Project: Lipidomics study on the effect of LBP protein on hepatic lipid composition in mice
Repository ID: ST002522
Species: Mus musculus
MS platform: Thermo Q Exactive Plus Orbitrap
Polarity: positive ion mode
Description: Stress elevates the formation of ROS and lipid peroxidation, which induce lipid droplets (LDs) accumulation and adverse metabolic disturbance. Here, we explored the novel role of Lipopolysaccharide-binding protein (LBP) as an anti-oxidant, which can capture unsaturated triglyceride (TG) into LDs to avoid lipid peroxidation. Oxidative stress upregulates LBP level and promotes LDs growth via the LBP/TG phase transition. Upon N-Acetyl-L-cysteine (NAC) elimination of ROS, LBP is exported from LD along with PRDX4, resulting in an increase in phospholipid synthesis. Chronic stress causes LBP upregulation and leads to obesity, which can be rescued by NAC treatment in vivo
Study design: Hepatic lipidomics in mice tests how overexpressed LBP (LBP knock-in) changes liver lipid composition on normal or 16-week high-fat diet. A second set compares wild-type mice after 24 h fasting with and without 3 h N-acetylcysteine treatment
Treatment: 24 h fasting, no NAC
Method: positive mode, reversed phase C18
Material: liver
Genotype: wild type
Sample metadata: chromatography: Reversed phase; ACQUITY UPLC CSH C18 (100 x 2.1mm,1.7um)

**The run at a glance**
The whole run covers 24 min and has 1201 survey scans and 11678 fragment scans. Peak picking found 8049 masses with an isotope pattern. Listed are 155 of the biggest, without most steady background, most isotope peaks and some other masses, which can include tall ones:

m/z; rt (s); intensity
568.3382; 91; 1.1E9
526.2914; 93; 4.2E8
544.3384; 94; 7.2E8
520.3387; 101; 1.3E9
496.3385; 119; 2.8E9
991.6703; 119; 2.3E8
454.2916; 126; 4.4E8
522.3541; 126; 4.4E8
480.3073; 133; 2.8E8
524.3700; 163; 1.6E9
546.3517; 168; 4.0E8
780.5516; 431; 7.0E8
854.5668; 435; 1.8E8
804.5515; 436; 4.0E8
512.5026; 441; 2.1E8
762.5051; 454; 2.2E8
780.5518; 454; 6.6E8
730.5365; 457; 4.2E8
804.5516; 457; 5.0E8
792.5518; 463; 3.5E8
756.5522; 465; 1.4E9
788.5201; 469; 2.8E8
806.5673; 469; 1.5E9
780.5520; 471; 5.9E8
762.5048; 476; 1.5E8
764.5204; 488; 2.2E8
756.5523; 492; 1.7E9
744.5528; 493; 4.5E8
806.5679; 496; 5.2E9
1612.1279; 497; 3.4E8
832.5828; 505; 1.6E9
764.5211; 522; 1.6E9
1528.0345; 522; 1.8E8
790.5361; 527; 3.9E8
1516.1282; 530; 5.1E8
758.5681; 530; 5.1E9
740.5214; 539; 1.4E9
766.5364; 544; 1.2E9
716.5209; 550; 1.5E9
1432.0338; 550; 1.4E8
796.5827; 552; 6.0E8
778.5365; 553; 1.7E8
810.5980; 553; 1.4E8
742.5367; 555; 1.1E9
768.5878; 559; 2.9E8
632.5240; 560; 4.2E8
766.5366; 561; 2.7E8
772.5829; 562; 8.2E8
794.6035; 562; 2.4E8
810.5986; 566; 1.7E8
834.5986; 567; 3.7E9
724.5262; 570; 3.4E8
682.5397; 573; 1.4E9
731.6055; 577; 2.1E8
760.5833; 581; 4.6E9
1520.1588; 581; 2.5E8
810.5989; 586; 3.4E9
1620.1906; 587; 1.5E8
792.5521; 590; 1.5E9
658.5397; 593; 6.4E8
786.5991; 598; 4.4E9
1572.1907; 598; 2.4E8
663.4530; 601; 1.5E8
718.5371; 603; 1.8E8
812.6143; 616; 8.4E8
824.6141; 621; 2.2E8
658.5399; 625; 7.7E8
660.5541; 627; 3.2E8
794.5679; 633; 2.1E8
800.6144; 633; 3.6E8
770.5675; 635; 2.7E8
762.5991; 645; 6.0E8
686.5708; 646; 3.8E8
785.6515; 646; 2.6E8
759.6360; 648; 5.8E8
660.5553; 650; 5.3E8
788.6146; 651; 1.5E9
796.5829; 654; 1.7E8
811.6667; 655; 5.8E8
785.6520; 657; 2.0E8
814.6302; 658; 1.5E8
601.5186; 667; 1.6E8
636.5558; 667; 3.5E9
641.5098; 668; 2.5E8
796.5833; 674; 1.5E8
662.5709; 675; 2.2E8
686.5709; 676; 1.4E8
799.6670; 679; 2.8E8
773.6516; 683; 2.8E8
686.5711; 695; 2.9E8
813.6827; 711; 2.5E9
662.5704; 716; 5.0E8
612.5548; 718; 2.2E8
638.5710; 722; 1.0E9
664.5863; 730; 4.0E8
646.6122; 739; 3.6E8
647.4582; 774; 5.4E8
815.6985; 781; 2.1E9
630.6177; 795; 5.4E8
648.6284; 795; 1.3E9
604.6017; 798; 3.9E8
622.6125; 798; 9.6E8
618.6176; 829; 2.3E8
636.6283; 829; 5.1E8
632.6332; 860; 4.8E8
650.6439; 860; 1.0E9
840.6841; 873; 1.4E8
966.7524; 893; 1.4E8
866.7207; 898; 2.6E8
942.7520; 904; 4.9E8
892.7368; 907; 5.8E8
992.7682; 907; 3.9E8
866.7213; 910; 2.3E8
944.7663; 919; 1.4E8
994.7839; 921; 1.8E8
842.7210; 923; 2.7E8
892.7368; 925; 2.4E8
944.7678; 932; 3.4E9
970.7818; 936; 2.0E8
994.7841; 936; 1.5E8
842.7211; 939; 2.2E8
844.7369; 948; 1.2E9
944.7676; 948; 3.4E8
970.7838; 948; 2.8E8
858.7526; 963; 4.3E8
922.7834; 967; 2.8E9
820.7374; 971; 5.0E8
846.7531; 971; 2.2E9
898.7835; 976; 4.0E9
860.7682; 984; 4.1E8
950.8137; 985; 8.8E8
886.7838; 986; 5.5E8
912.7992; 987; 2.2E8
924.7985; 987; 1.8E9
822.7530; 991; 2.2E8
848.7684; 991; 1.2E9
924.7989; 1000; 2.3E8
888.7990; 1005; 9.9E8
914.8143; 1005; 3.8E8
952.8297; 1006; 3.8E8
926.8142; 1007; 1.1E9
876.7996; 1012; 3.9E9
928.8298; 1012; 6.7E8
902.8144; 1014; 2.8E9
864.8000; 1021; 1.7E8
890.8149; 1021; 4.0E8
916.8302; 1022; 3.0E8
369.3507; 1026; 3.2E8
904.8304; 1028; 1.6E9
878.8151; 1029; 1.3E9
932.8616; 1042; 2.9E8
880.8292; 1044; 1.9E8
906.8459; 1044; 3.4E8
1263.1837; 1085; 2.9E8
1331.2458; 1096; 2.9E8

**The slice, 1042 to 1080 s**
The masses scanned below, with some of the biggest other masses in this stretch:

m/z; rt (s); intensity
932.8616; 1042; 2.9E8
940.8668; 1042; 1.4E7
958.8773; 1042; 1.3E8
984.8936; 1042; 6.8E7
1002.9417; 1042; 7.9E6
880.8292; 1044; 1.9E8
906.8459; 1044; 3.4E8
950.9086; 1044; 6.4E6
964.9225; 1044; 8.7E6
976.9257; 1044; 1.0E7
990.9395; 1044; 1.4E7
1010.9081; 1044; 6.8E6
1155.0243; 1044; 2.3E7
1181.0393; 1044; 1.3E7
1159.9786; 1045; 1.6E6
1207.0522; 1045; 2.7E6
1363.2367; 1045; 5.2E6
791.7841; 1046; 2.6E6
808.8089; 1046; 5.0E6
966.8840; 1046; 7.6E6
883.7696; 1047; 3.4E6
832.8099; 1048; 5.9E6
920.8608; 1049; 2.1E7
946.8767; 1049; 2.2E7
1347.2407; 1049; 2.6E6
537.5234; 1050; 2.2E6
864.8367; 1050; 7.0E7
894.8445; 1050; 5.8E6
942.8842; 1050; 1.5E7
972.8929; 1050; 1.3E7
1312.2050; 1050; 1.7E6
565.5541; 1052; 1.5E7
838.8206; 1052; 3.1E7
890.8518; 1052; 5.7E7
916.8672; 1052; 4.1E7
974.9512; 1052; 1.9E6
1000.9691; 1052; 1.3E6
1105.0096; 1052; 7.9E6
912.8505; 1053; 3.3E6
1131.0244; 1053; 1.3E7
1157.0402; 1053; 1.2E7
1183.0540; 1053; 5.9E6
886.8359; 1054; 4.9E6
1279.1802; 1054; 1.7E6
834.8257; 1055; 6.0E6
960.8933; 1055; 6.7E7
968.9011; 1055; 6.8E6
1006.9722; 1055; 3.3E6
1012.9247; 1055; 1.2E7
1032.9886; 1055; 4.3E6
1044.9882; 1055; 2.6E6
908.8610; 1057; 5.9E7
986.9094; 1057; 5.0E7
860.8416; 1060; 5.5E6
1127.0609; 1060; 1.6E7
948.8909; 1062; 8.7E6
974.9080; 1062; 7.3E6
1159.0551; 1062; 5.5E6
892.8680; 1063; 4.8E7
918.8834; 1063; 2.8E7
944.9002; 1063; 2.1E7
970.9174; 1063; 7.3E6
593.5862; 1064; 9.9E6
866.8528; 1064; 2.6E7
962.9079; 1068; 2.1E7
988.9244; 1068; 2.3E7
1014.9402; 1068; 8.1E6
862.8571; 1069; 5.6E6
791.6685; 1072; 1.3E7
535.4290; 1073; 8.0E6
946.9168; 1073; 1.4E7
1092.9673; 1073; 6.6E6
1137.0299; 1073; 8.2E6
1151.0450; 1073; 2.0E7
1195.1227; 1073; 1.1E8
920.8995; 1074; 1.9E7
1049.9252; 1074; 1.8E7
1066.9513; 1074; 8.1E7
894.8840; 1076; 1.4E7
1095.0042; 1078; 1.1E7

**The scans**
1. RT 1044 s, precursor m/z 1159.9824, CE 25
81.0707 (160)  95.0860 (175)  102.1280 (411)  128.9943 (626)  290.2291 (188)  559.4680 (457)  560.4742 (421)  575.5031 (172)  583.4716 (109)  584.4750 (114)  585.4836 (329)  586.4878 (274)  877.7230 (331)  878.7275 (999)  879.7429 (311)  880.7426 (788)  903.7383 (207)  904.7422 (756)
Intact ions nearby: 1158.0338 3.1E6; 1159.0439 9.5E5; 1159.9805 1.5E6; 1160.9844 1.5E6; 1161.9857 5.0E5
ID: Composition C73H132NaO8+; not identified further. This ion alone may not settle the call.

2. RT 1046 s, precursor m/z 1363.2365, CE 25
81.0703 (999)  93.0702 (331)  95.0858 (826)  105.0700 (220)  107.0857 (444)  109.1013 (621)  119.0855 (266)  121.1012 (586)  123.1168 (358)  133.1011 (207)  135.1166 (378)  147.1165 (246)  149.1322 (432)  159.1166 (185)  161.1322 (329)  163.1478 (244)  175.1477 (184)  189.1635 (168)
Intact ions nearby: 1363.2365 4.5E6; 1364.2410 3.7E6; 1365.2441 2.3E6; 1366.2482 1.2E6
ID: By mass alone: 163.1478 C12H19+, 161.1322 C12H17+, 159.1166 C12H15+, 149.1322 C11H17+, 147.1165 C11H15+, 135.1166 C10H15+, 133.1011 C10H13+, 123.1168 C9H15+, 121.1012 C9H13+, 119.0855 C9H11+, 109.1013 C8H13+, 107.0857 C8H11+, 105.0700 C8H9+, 95.0858 C7H11+, 93.0702 C7H9+, 81.0703 C6H9+.

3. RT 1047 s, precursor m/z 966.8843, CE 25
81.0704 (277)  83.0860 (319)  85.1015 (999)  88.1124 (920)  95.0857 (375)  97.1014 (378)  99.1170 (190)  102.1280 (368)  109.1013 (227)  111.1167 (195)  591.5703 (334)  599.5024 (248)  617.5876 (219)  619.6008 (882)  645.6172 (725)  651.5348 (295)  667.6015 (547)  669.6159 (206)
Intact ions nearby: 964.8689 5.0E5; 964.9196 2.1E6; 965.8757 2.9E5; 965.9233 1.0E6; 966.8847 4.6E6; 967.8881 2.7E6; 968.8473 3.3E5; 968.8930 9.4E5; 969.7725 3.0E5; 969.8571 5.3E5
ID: Tentative composition C63H116NO5+. This ion alone may not settle the call.
Peak assignments:
- 667.6015 = C45H79O3+
- 645.6172 = C43H81O3+
- 619.6008 = C41H79O3+
- 617.5876 = C41H77O3+
- 599.5024 = C39H67O4+
- 591.5703 = C39H75O3+
- 111.1167 = C8H15+
- 109.1013 = C8H13+
- 102.1280 = C6H16N+
- 99.1170 = C7H15+
- 97.1014 = C7H13+
- 95.0857 = C7H11+
- 88.1124 = C5H14N+
- 85.1015 = C6H13+
- 83.0860 = C6H11+
- 81.0704 = C6H9+

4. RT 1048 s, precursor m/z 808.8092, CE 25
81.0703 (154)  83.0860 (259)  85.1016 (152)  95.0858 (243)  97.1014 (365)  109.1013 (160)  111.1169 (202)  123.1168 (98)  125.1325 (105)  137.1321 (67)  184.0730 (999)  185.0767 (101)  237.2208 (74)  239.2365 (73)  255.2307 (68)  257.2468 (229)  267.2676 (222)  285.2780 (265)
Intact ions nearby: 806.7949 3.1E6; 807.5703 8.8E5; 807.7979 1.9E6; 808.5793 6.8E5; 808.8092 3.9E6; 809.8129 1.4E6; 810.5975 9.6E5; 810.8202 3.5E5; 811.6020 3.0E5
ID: By mass alone: 137.1321 C10H17+, 125.1325 C9H17+, 123.1168 C9H15+, 111.1169 C8H15+, 109.1013 C8H13+, 97.1014 C7H13+, 95.0858 C7H11+, 85.1016 C6H13+, 83.0860 C6H11+, 81.0703 C6H9+.

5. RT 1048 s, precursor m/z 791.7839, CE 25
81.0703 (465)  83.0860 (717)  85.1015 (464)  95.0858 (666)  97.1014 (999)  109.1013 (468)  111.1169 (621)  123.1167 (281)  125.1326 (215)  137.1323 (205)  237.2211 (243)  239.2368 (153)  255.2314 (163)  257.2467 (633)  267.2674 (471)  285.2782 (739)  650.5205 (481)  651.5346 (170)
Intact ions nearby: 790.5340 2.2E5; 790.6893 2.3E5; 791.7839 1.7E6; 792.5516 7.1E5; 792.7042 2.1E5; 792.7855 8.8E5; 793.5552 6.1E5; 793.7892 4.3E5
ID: By mass alone: 137.1323 C10H17+, 125.1326 C9H17+, 123.1167 C9H15+, 111.1169 C8H15+, 109.1013 C8H13+, 97.1014 C7H13+, 95.0858 C7H11+, 85.1015 C6H13+, 83.0860 C6H11+, 81.0703 C6H9+.

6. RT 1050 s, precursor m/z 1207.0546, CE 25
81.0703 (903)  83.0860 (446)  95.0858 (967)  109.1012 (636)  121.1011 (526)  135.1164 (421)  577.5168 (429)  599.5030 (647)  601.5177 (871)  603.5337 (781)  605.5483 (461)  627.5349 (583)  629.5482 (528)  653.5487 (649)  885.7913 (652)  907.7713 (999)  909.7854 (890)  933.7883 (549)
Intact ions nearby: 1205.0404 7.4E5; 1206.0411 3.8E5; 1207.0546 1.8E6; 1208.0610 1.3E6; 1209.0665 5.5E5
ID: By mass alone: 135.1164 C10H15+, 121.1011 C9H13+, 109.1012 C8H13+, 95.0858 C7H11+, 83.0860 C6H11+, 81.0703 C6H9+.

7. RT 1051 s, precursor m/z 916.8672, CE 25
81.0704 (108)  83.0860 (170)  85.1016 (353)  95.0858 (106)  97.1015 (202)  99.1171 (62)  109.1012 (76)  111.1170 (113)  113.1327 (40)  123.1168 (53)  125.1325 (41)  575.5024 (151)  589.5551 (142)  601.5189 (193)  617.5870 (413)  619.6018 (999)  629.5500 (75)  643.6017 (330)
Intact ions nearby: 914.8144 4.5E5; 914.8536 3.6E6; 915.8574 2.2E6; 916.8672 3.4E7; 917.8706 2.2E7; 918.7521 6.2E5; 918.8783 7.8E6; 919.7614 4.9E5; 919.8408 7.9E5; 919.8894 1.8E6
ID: Tentative composition C59H114NO5+.
Peak assignments:
- 643.6017 = C43H79O3+
- 619.6018 = C41H79O3+
- 617.5870 = C41H77O3+
- 589.5551 = C39H73O3+
- 575.5024 = C37H67O4+
- 125.1325 = C9H17+
- 123.1168 = C9H15+
- 111.1170 = C8H15+
- 109.1012 = C8H13+
- 99.1171 = C7H15+
- 97.1015 = C7H13+
- 95.0858 = C7H11+
- 85.1016 = C6H13+
- 83.0860 = C6H11+
- 81.0704 = C6H9+

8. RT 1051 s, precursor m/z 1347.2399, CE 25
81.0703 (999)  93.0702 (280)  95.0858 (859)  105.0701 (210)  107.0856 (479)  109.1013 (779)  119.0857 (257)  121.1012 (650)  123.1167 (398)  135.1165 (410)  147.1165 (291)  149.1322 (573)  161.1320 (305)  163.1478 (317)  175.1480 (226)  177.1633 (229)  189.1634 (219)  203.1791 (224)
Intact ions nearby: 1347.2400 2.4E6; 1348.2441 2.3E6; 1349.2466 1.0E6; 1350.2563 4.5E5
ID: By mass alone: 163.1478 C12H19+, 161.1320 C12H17+, 149.1322 C11H17+, 147.1165 C11H15+, 135.1165 C10H15+, 123.1167 C9H15+, 121.1012 C9H13+, 119.0857 C9H11+, 109.1013 C8H13+, 107.0856 C8H11+, 105.0701 C8H9+, 95.0858 C7H11+, 93.0702 C7H9+, 81.0703 C6H9+.

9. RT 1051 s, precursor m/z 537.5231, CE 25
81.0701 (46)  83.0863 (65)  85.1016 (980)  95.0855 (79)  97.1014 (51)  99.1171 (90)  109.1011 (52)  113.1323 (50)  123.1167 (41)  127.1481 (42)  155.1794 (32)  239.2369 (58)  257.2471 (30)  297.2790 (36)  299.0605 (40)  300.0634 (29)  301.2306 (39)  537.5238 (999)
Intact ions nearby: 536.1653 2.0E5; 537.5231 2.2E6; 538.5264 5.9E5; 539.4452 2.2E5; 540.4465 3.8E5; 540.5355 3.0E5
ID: Tentative formulas, best first: C35H69O3+ 0.89. Top candidate: [M+H]+ of C35H68O3. Assuming C35H69O3+: assigned ions: 239.2369 C16H31O+, 127.1481 C9H19+, 123.1167 C9H15+, 113.1323 C8H17+, 109.1011 C8H13+, 99.1171 C7H15+, 97.1014 C7H13+, 95.0855 C7H11+, 85.1016 C6H13+, 83.0863 C6H11+, 81.0701 C6H9+.

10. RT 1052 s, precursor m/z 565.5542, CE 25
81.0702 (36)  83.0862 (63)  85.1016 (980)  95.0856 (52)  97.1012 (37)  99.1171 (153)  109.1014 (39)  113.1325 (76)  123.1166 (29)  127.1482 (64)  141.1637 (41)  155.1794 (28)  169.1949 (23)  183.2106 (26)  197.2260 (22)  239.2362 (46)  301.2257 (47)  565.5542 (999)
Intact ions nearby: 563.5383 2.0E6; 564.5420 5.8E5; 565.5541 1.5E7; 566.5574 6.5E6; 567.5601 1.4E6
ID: Tentative formulas, best first: C37H73O3+ 0.89. Top candidate: [M+H]+ of C37H72O3. Assuming C37H73O3+: fragment formulas: 141.1637 C10H21+, 127.1482 C9H19+, 113.1325 C8H17+, 99.1171 C7H15+, 95.0856 C7H11+, 85.1016 C6H13+, 83.0862 C6H11+.

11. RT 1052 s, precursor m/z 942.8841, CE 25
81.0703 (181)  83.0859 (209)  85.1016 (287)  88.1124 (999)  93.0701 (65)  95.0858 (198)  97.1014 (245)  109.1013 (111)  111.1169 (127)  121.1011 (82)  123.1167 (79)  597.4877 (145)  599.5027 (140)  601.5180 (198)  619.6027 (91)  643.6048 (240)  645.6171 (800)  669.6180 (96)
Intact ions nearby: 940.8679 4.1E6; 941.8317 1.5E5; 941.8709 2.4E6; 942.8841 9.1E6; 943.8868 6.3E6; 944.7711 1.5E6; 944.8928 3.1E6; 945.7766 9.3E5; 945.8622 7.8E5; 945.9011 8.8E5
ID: Tentative composition C61H116NO5+.
Peak assignments:
- 669.6180 = C45H81O3+
- 645.6171 = C43H81O3+
- 643.6048 = C43H79O3+
- 619.6027 = C41H79O3+
- 601.5180 = C39H69O4+
- 123.1167 = C9H15+
- 121.1011 = C9H13+
- 111.1169 = C8H15+
- 109.1013 = C8H13+
- 97.1014 = C7H13+
- 95.0858 = C7H11+
- 93.0701 = C7H9+
- 85.1016 = C6H13+
- 83.0859 = C6H11+
- 81.0703 = C6H9+

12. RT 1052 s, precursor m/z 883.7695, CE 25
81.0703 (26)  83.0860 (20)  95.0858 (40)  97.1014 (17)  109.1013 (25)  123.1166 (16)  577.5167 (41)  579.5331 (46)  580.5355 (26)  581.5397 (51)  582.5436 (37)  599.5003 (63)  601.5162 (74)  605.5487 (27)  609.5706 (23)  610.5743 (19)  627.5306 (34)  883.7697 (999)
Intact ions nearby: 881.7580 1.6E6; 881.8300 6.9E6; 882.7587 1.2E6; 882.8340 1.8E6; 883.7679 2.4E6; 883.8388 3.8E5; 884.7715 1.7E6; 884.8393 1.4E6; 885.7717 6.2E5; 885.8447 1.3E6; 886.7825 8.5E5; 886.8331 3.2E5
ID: Ion C55H104NaO6+, likely [M+Na]+ of C55H104O6; structure open.
Peak assignments:
- 883.7697 = precursor
- 627.5306 = C39H72NaO4+
- 601.5162 = C37H70NaO4+
- 599.5003 = C37H68NaO4+
- 577.5167 = C35H70NaO4+
- 123.1166 = C9H15+
- 109.1013 = C8H13+
- 97.1014 = C7H13+
- 95.0858 = C7H11+
- 83.0860 = C6H11+
- 81.0703 = C6H9+

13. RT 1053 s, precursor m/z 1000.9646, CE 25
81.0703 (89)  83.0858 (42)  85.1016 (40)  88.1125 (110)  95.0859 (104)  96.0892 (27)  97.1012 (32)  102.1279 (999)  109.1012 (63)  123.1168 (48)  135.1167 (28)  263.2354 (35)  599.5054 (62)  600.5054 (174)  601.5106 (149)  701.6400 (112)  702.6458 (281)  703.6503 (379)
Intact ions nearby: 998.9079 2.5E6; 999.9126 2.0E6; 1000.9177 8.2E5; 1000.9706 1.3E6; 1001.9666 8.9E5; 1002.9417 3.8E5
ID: By mass alone: 109.1012 C8H13+, 102.1279 C6H16N+, 95.0859 C7H11+, 88.1125 C5H14N+, 81.0703 C6H9+.

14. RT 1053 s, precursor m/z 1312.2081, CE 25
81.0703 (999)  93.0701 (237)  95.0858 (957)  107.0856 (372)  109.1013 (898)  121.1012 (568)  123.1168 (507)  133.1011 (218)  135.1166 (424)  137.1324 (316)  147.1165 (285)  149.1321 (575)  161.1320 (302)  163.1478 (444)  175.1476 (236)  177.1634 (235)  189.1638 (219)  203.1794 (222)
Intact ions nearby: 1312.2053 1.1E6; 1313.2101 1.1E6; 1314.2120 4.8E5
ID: By mass alone: 163.1478 C12H19+, 149.1321 C11H17+, 147.1165 C11H15+, 137.1324 C10H17+, 135.1166 C10H15+, 133.1011 C10H13+, 123.1168 C9H15+, 121.1012 C9H13+, 109.1013 C8H13+, 107.0856 C8H11+, 95.0858 C7H11+, 93.0701 C7H9+, 81.0703 C6H9+.

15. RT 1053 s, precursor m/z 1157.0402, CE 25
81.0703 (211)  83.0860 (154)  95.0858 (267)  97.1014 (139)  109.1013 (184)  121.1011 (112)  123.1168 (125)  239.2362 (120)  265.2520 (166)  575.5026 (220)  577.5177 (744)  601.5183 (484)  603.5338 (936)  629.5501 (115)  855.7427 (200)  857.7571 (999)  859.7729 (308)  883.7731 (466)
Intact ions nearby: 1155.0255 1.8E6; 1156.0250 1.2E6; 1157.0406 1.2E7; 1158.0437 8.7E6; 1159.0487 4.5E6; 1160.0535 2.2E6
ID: Ion C73H138NO8+, likely [M+NH4]+ of C73H134O8; structure open.
Peak assignments:
- 883.7731 = C57H103O6+
- 859.7729 = C55H103O6+
- 857.7571 = C55H101O6+
- 855.7427 = C55H99O6+
- 265.2520 = C18H33O+
- 239.2362 = C16H31O+
- 123.1168 = C9H15+
- 121.1011 = C9H13+
- 109.1013 = C8H13+
- 97.1014 = C7H13+
- 95.0858 = C7H11+
- 83.0860 = C6H11+
- 81.0703 = C6H9+

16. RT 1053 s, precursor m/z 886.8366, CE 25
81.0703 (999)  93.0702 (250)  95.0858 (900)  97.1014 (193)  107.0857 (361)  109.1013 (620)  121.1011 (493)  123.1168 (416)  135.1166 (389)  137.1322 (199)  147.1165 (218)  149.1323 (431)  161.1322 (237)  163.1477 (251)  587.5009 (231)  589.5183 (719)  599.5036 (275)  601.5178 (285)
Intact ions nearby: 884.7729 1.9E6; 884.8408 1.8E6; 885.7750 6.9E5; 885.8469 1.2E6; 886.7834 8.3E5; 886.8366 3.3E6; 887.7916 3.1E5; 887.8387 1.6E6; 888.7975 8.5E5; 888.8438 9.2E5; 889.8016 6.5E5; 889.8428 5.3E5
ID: Tentative composition C61H108NO2+.
Peak assignments:
- 163.1477 = C12H19+
- 161.1322 = C12H17+
- 149.1323 = C11H17+
- 147.1165 = C11H15+
- 137.1322 = C10H17+
- 135.1166 = C10H15+
- 123.1168 = C9H15+
- 121.1011 = C9H13+
- 109.1013 = C8H13+
- 107.0857 = C8H11+
- 97.1014 = C7H13+
- 95.0858 = C7H11+
- 93.0702 = C7H9+
- 81.0703 = C6H9+

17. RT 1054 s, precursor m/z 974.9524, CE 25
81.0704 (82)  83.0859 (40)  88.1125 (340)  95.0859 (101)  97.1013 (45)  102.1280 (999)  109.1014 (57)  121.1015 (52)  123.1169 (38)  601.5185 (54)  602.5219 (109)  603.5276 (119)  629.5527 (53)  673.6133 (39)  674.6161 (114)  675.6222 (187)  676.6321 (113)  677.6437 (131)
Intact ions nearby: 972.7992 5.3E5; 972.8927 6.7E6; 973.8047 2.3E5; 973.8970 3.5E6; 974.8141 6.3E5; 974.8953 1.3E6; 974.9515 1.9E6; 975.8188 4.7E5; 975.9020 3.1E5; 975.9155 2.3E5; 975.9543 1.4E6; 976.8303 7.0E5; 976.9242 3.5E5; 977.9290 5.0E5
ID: By mass alone: 121.1015 C9H13+, 109.1014 C8H13+, 102.1280 C6H16N+, 95.0859 C7H11+, 88.1125 C5H14N+, 81.0704 C6H9+.

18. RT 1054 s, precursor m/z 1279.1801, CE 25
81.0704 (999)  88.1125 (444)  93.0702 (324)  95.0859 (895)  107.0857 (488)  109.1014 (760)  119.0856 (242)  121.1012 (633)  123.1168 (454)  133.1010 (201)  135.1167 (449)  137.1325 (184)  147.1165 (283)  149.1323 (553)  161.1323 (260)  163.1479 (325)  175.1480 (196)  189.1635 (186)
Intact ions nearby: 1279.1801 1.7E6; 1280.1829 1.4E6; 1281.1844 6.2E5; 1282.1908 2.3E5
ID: By mass alone: 163.1479 C12H19+, 161.1323 C12H17+, 149.1323 C11H17+, 147.1165 C11H15+, 137.1325 C10H17+, 135.1167 C10H15+, 133.1010 C10H13+, 123.1168 C9H15+, 121.1012 C9H13+, 119.0856 C9H11+, 109.1014 C8H13+, 107.0857 C8H11+, 95.0859 C7H11+, 93.0702 C7H9+, 88.1125 C5H14N+, 81.0704 C6H9+.

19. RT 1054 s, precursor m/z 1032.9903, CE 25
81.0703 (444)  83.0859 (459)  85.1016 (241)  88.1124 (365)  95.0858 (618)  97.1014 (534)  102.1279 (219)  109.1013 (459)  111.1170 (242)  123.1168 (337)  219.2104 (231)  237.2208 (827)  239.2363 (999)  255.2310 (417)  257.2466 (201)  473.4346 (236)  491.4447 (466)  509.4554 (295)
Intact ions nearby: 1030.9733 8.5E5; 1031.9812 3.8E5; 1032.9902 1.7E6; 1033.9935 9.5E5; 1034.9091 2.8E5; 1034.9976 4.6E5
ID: By mass alone: 123.1168 C9H15+, 111.1170 C8H15+, 109.1013 C8H13+, 102.1279 C6H16N+, 97.1014 C7H13+, 95.0858 C7H11+, 88.1124 C5H14N+, 85.1016 C6H13+, 83.0859 C6H11+, 81.0703 C6H9+.

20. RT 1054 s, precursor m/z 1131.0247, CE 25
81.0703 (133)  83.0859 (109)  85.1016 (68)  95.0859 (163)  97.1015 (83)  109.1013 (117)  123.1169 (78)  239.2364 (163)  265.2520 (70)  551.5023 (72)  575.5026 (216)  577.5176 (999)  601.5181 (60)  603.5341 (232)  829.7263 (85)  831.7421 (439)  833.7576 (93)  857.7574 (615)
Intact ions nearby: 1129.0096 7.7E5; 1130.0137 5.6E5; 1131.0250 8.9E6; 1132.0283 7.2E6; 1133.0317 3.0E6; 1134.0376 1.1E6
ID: Ion C71H136NO8+, likely [M+NH4]+ of C71H132O8; structure open.
Peak assignments:
- 857.7574 = C55H101O6+
- 833.7576 = C53H101O6+
- 831.7421 = C53H99O6+
- 829.7263 = C53H97O6+
- 265.2520 = C18H33O+
- 239.2364 = C16H31O+
- 123.1169 = C9H15+
- 109.1013 = C8H13+
- 97.1015 = C7H13+
- 95.0859 = C7H11+
- 85.1016 = C6H13+
- 83.0859 = C6H11+
- 81.0703 = C6H9+

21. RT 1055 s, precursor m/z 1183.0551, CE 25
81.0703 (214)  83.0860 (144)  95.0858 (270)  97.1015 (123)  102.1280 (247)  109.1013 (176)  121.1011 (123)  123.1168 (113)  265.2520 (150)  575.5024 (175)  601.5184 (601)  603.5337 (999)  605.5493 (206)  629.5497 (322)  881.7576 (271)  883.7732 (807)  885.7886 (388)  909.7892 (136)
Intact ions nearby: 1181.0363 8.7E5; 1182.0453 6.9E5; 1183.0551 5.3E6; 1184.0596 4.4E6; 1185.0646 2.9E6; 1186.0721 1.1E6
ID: By mass alone: 123.1168 C9H15+, 121.1011 C9H13+, 109.1013 C8H13+, 102.1280 C6H16N+, 97.1015 C7H13+, 95.0858 C7H11+, 83.0860 C6H11+, 81.0703 C6H9+.

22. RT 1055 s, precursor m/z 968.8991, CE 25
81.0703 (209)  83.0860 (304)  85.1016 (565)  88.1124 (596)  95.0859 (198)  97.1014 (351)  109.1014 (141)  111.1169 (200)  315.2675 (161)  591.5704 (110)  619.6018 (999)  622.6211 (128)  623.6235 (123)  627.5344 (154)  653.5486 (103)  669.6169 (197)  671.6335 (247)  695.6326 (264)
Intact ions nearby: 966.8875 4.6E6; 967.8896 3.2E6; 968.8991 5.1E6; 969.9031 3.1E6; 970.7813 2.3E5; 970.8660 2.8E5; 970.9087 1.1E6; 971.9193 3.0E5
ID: Tentative composition C63H118NO5+. This scan alone may not settle the call.
Peak assignments:
- 695.6326 = C47H83O3+
- 671.6335 = C45H83O3+
- 669.6169 = C45H81O3+
- 627.5344 = C41H71O4+
- 619.6018 = C41H79O3+
- 591.5704 = C39H75O3+
- 315.2675 = C22H35O+
- 111.1169 = C8H15+
- 109.1014 = C8H13+
- 97.1014 = C7H13+
- 95.0859 = C7H11+
- 85.1016 = C6H13+
- 83.0860 = C6H11+
- 81.0703 = C6H9+

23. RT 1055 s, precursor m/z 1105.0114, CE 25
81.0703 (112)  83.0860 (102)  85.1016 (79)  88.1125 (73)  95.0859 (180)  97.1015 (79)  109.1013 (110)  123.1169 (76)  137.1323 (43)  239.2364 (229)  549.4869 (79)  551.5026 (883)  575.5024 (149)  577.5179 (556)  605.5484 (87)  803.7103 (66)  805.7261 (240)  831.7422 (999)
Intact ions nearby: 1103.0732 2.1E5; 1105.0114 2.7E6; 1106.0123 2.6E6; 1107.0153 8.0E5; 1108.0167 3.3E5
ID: Composition C69H134NO8+; not identified further.
Peak assignments:
- 831.7422 = C53H99O6+
- 805.7261 = C51H97O6+
- 803.7103 = C51H95O6+
- 239.2364 = C16H31O+
- 137.1323 = C10H17+
- 123.1169 = C9H15+
- 109.1013 = C8H13+
- 97.1015 = C7H13+
- 95.0859 = C7H11+
- 85.1016 = C6H13+
- 83.0860 = C6H11+
- 81.0703 = C6H9+

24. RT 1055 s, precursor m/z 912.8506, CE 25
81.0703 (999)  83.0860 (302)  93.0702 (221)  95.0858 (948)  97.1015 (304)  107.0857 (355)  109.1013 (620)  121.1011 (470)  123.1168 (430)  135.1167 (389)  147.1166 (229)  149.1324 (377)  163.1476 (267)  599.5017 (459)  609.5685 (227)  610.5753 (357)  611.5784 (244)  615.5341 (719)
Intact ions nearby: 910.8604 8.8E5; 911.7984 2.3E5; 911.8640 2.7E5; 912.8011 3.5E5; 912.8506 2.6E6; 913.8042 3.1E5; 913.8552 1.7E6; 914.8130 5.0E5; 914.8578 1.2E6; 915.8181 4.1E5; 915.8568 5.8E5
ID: Tentative composition C63H110NO2+.
Structure candidates for C63H106O2 [M+NH4]+, most likely first:
- 0.37 CCCCCCCCC=CCCCCCCCC(=O)OCC=C(C)CCC=C(C)CCC=C(C)CCC=C(C)CCC=C(C)CCC=C(C)CCC=C(C)CCC=C(C)CCC=C(C)C
- 0.63 none of these
Peak assignments:
- 611.5784 = C42H75O2+
- 163.1476 = C12H19+
- 149.1324 = C11H17+
- 147.1166 = C11H15+
- 135.1167 = C10H15+
- 123.1168 = C9H15+
- 121.1011 = C9H13+
- 109.1013 = C8H13+
- 107.0857 = C8H11+
- 97.1015 = C7H13+
- 95.0858 = C7H11+
- 93.0702 = C7H9+
- 83.0860 = C6H11+
- 81.0703 = C6H9+

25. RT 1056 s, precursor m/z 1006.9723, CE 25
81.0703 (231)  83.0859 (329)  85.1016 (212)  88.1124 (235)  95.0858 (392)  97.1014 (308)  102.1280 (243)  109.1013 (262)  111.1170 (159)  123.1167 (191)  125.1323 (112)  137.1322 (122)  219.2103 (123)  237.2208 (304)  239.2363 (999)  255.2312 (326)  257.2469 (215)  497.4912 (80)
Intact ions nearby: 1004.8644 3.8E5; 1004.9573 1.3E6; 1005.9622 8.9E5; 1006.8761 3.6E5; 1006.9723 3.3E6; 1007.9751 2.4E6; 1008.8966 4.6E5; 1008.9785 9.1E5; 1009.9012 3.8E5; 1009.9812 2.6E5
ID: Tentative composition C64H128NO6+.
Peak assignments:
- 257.2469 = C16H33O2+
- 255.2312 = C16H31O2+
- 239.2363 = C16H31O+
- 237.2208 = C16H29O+
- 219.2103 = C16H27+
- 137.1322 = C10H17+
- 125.1323 = C9H17+
- 123.1167 = C9H15+
- 111.1170 = C8H15+
- 109.1013 = C8H13+
- 97.1014 = C7H13+
- 95.0858 = C7H11+
- 85.1016 = C6H13+
- 83.0859 = C6H11+
- 81.0703 = C6H9+

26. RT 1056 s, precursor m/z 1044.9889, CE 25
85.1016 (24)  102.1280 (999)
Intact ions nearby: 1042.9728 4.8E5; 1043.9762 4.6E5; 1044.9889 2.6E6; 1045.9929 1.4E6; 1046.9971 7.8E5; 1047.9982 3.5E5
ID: Tentative composition C67H130NO6+.

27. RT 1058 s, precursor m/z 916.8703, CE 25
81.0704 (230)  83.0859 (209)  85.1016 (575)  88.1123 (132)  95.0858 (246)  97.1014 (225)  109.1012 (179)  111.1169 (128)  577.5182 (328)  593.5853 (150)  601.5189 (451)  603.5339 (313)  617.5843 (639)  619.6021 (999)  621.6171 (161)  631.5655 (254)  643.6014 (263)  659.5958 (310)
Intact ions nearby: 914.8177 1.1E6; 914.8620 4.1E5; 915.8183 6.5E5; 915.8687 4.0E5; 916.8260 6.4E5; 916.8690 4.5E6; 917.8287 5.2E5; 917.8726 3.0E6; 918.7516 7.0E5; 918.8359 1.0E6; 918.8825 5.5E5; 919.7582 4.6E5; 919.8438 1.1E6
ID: Tentative composition C59H114NO5+. Class: Glycerolipids. This scan alone may not settle the call.
Peak assignments:
- 659.5958 = C43H79O4+
- 643.6014 = C43H79O3+
- 631.5655 = C41H75O4+
- 621.6171 = C41H81O3+
- 619.6021 = C41H79O3+
- 603.5339 = C39H71O4+
- 593.5853 = C39H77O3+
- 577.5182 = C37H69O4+
- 111.1169 = C8H15+
- 109.1012 = C8H13+
- 97.1014 = C7H13+
- 95.0858 = C7H11+
- 85.1016 = C6H13+
- 83.0859 = C6H11+
- 81.0704 = C6H9+

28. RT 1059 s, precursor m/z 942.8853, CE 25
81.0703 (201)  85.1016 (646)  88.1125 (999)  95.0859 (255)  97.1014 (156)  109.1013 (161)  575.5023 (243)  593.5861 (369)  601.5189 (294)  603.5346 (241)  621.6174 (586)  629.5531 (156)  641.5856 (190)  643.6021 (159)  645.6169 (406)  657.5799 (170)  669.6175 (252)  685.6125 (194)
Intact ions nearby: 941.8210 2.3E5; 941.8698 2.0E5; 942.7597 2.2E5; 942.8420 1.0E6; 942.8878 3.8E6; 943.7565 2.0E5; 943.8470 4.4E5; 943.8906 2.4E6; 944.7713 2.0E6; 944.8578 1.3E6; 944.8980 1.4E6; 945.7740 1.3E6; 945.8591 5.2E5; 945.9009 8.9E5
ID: Tentative composition C61H116NO5+. This ion alone may not settle the call.
Peak assignments:
- 685.6125 = C45H81O4+
- 669.6175 = C45H81O3+
- 657.5799 = C43H77O4+
- 645.6169 = C43H81O3+
- 643.6021 = C43H79O3+
- 641.5856 = C43H77O3+
- 629.5531 = C41H73O4+
- 621.6174 = C41H81O3+
- 603.5346 = C39H71O4+
- 601.5189 = C39H69O4+
- 593.5861 = C39H77O3+
- 575.5023 = C37H67O4+
- 109.1013 = C8H13+
- 97.1014 = C7H13+
- 95.0859 = C7H11+
- 88.1125 = C5H14N+
- 85.1016 = C6H13+
- 81.0703 = C6H9+

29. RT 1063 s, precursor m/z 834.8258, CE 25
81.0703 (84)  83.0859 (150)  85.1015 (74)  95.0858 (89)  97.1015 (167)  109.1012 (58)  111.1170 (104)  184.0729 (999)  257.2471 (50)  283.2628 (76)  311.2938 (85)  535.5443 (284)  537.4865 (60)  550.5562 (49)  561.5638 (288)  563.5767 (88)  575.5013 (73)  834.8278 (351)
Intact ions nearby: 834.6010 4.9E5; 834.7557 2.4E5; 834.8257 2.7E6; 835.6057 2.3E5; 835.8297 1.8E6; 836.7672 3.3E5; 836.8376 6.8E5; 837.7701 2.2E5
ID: By mass alone: 111.1170 C8H15+, 109.1012 C8H13+, 97.1015 C7H13+, 95.0858 C7H11+, 85.1015 C6H13+, 83.0859 C6H11+, 81.0703 C6H9+.

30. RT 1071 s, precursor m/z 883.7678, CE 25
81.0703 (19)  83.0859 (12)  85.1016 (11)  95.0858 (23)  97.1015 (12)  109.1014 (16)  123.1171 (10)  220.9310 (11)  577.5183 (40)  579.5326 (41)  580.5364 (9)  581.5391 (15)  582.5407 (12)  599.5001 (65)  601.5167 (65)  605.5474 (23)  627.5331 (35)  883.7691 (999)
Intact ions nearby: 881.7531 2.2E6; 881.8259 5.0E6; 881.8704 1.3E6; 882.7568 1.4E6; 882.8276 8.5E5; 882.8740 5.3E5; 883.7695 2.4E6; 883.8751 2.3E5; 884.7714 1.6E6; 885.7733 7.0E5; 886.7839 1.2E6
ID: Ion C55H104NaO6+, likely [M+Na]+ of C55H104O6; structure open.
Peak assignments:
- 883.7691 = precursor
- 627.5331 = C39H72NaO4+
- 605.5474 = C37H74NaO4+
- 601.5167 = C37H70NaO4+
- 599.5001 = C37H68NaO4+
- 579.5326 = C35H72NaO4+
- 123.1171 = C9H15+
- 109.1014 = C8H13+
- 97.1015 = C7H13+
- 95.0858 = C7H11+
- 85.1016 = C6H13+
- 83.0859 = C6H11+
- 81.0703 = C6H9+

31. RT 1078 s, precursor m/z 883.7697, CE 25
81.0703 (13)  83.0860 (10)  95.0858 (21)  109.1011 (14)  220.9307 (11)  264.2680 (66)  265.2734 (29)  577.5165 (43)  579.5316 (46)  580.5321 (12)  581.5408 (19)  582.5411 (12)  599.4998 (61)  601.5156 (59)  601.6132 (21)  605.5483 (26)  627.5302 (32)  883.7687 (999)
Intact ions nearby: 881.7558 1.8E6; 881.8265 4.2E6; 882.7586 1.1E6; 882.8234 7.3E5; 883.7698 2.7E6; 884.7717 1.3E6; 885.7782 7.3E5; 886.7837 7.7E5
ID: By mass alone: 109.1011 C8H13+, 95.0858 C7H11+, 83.0860 C6H11+, 81.0703 C6H9+.

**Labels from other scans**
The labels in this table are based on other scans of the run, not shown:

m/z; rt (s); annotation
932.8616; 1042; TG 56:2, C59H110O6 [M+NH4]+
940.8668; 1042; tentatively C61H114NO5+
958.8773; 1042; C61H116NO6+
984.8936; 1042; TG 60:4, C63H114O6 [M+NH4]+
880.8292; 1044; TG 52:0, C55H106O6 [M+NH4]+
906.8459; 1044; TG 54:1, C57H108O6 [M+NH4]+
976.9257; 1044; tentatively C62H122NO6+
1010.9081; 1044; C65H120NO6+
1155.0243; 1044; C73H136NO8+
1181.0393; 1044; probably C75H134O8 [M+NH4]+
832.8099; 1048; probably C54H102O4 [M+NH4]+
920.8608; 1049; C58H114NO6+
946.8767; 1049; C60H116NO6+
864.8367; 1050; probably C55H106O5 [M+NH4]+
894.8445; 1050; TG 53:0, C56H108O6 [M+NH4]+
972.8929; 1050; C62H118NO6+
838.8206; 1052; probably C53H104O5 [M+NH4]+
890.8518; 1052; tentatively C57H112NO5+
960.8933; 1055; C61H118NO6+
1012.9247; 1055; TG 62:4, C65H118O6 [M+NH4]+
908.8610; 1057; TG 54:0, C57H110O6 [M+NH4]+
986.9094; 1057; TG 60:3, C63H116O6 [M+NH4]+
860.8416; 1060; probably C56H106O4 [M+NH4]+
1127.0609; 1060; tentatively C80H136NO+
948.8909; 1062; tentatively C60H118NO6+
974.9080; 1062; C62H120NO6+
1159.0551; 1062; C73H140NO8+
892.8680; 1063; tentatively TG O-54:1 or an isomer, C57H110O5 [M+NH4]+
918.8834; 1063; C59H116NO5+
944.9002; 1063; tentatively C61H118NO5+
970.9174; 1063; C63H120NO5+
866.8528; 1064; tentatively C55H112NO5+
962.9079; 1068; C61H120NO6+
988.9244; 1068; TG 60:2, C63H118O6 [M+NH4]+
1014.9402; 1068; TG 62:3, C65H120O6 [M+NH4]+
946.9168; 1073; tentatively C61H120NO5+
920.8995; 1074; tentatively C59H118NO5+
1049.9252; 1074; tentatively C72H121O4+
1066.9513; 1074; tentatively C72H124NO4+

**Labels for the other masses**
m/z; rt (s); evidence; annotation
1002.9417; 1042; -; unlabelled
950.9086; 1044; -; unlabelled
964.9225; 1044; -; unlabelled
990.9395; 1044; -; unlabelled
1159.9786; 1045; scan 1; probably C73H132NaO8+
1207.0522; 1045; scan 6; unlabelled
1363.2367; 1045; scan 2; unlabelled
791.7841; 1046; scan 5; unlabelled
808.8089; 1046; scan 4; unlabelled
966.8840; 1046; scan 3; tentatively C63H116NO5+
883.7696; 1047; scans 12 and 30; probably C55H104O6 [M+Na]+
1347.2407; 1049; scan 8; unlabelled
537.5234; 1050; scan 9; unlabelled
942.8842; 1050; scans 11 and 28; tentatively C61H116NO5+
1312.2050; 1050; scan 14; unlabelled
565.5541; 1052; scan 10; unlabelled
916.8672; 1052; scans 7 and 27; tentatively C59H114NO5+
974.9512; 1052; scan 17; unlabelled
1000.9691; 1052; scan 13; unlabelled
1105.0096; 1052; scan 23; C69H134NO8+
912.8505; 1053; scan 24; tentatively C63H110NO2+
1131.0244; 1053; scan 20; probably C71H132O8 [M+NH4]+
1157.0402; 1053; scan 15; probably C73H134O8 [M+NH4]+
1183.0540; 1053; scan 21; unlabelled
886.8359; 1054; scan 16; tentatively C61H108NO2+
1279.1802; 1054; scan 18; unlabelled
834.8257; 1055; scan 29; unlabelled
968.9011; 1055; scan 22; tentatively C63H118NO5+
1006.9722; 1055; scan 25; tentatively C64H128NO6+
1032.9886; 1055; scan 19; unlabelled
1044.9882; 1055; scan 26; tentatively C67H130NO6+
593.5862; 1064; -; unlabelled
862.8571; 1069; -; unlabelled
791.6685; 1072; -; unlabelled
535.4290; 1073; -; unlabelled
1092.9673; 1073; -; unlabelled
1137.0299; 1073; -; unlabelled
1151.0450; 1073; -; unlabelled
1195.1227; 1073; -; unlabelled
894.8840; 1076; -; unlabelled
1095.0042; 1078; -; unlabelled